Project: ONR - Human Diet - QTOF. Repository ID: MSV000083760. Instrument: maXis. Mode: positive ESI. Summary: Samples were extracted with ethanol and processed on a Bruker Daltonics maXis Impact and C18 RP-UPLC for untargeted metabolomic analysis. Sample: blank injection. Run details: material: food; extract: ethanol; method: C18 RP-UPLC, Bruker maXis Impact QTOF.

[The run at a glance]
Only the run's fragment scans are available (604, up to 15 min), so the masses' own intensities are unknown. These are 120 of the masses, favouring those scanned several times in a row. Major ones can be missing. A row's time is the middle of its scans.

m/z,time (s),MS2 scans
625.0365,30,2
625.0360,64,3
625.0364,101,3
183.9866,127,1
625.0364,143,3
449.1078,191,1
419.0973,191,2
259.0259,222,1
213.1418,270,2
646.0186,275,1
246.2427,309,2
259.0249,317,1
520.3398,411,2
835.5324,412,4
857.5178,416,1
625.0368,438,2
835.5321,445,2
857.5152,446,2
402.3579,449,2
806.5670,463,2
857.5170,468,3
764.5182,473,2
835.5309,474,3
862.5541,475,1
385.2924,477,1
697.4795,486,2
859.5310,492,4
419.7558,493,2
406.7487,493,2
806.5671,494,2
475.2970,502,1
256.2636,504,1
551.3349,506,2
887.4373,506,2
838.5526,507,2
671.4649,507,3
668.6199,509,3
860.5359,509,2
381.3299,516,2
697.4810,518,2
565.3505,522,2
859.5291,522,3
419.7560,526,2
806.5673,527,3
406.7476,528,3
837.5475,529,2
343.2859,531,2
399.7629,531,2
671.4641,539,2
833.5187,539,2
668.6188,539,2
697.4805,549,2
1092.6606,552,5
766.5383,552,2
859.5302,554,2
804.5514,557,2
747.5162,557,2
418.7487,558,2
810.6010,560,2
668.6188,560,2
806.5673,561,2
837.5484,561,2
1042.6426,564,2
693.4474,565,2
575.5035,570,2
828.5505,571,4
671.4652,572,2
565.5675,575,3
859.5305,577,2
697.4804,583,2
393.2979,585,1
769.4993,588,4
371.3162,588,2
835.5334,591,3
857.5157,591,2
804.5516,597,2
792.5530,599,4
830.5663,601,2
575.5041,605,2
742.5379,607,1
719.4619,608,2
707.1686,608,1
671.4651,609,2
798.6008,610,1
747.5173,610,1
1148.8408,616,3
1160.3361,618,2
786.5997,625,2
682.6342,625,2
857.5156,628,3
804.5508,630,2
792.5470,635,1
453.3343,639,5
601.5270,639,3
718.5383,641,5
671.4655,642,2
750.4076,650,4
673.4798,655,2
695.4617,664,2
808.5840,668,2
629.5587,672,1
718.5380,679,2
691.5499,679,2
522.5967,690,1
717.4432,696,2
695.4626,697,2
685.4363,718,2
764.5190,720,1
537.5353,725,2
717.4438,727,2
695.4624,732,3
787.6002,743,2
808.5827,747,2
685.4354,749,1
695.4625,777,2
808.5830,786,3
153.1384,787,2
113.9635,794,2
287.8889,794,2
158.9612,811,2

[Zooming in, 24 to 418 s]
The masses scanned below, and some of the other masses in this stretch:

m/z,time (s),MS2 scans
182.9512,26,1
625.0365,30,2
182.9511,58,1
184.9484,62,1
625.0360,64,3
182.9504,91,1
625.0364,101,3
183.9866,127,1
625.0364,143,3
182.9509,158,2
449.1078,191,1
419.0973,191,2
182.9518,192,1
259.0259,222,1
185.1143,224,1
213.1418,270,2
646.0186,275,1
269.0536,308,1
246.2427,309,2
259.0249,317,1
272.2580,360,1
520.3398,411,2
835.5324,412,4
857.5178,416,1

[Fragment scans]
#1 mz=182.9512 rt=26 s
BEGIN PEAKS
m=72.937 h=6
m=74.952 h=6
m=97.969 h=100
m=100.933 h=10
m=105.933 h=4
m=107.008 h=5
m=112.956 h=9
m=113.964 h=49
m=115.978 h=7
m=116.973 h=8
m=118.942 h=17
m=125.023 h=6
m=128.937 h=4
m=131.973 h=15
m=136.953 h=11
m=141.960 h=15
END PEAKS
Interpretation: Reads as inorganic or metal-containing ion.

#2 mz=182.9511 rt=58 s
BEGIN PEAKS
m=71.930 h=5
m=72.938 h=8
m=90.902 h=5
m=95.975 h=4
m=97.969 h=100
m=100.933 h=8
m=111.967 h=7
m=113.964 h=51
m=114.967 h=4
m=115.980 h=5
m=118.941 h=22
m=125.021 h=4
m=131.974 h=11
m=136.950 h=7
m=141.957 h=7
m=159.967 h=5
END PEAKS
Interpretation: Reads as inorganic or metal-containing ion.

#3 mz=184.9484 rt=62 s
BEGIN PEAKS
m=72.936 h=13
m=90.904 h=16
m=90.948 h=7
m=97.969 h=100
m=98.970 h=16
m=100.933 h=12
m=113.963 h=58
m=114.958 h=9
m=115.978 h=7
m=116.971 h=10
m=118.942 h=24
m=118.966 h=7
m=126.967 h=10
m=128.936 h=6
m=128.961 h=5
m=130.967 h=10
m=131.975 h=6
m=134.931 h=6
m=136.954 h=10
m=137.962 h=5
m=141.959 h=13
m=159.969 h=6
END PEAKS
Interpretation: Reads as inorganic or metal-containing ion.

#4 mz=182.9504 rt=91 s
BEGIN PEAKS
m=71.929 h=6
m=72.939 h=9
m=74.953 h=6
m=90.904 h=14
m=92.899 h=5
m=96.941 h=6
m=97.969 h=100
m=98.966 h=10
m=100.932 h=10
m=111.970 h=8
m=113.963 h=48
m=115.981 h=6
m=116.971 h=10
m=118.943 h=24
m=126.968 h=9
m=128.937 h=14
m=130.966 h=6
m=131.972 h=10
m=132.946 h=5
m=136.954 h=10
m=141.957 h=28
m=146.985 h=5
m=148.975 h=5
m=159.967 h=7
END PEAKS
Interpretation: Reads as inorganic or metal-containing ion.

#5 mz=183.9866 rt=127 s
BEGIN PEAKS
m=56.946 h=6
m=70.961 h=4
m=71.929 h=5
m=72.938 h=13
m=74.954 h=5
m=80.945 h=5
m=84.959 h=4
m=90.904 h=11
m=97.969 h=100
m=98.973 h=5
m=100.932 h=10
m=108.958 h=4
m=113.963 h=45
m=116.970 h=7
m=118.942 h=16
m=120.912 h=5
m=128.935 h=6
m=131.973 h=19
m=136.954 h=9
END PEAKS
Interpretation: Reads as inorganic or metal-containing ion.

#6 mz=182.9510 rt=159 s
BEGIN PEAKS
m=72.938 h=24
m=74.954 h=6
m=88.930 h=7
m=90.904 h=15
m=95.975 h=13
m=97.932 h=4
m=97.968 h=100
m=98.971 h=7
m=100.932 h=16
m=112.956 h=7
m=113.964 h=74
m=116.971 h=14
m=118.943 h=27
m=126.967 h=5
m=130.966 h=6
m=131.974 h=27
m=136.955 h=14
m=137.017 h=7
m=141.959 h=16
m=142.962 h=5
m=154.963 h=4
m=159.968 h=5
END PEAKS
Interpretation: Reads as inorganic or metal-containing ion.

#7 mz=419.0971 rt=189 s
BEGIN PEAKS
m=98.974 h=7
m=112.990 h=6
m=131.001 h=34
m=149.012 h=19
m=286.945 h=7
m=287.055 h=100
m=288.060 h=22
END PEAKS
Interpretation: The ion is C20H19O10+. Likely class: Flavonoids.
Peaks:
  m/z 287.055 C15H11O6+

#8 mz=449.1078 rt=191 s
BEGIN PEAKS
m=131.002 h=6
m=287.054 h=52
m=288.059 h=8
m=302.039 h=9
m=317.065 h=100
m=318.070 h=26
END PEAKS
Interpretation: The ion is C21H21O11+. Likely class: Flavonoids.
Peaks:
  m/z 287.054 C15H11O6+
  m/z 317.065 C16H13O7+

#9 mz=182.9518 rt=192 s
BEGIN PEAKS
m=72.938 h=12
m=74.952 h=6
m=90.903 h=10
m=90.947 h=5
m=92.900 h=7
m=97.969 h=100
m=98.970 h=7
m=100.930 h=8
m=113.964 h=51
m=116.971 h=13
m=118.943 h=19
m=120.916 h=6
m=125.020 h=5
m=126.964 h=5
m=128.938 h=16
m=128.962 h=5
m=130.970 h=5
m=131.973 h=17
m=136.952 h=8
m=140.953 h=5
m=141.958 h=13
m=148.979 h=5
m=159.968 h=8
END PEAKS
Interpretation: Reads as inorganic or metal-containing ion.

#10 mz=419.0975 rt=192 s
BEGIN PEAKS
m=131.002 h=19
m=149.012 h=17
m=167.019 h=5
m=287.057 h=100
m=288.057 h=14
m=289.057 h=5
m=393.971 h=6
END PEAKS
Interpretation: The ion is C20H19O10+.

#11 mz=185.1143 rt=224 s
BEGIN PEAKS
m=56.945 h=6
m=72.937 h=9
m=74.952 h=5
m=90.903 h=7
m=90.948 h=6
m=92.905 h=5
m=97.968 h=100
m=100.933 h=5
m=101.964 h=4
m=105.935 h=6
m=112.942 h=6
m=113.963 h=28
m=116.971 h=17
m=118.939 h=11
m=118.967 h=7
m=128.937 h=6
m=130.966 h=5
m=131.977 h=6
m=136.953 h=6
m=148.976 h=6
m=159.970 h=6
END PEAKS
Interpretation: Reads as inorganic or metal-containing ion.

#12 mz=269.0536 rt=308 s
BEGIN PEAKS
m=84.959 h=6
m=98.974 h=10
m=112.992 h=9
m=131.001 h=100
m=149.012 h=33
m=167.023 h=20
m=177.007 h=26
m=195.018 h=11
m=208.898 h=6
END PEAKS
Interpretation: Reads as metal adduct ion.

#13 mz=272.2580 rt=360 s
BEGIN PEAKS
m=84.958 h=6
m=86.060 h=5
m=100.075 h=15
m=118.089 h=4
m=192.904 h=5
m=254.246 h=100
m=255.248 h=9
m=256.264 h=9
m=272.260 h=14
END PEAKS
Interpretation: The ion is C16H34NO2+. This scan alone may not settle the call.

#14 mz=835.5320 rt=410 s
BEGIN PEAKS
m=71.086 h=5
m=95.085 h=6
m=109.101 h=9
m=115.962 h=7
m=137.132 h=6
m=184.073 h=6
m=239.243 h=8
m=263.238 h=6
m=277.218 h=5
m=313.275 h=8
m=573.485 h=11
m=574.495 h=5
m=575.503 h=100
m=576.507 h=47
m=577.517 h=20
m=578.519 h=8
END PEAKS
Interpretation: Tentatively the lipid PI 34:2 (C43H79O13P, [M+H]+).
Peaks:
  m/z 71.086 C5H11+
  m/z 95.085 C7H11+
  m/z 109.101 C8H13+
  m/z 137.132 C10H17+
  m/z 263.238 C18H31O+
  m/z 277.218 C18H29O2+
  m/z 313.275 C19H37O3+
  m/z 575.503 C37H67O4+

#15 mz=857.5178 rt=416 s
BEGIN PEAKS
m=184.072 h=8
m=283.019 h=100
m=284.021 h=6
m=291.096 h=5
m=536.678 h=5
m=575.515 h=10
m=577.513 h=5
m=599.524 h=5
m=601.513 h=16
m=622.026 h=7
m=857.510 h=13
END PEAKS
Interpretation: Ion C43H79NaO13P+, likely [M+Na]+ of C43H79O13P; structure open. Likely class: Glycerophospholipids. This scan alone may not settle the call.
Peaks:
  m/z 283.019 C6H13NaO9P+
  m/z 291.096 C10H21NaO6P+
  m/z 599.524 C36H71O6+
  m/z 857.510 C43H79NaO13P+ precursor

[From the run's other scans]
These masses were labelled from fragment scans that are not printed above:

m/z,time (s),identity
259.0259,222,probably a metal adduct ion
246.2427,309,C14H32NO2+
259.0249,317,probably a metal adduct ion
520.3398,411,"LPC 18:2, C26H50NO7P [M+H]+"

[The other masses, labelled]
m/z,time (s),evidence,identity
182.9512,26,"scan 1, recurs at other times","probably an inorganic or metal-containing ion (perhaps background, or a peak's tail)"
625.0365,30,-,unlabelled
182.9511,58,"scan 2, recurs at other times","probably an inorganic or metal-containing ion (perhaps background, or a peak's tail)"
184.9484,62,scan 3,probably an inorganic or metal-containing ion
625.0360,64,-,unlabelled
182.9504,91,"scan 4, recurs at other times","probably an inorganic or metal-containing ion (perhaps background, or a peak's tail)"
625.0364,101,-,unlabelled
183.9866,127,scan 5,probably an inorganic or metal-containing ion
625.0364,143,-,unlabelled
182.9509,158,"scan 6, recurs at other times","probably an inorganic or metal-containing ion (perhaps background, or a peak's tail)"
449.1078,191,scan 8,C21H21O11+
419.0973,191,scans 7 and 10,C20H19O10+
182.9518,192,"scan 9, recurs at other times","probably an inorganic or metal-containing ion (perhaps background, or a peak's tail)"
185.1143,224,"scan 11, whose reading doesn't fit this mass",unlabelled
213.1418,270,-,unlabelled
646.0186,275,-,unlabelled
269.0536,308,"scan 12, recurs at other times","probably a metal adduct ion (perhaps background, or a peak's tail)"
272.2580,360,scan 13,probably C16H34NO2+
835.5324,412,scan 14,"tentatively PI 34:2, C43H79O13P [M+H]+"
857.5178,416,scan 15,probably C43H79O13P [M+Na]+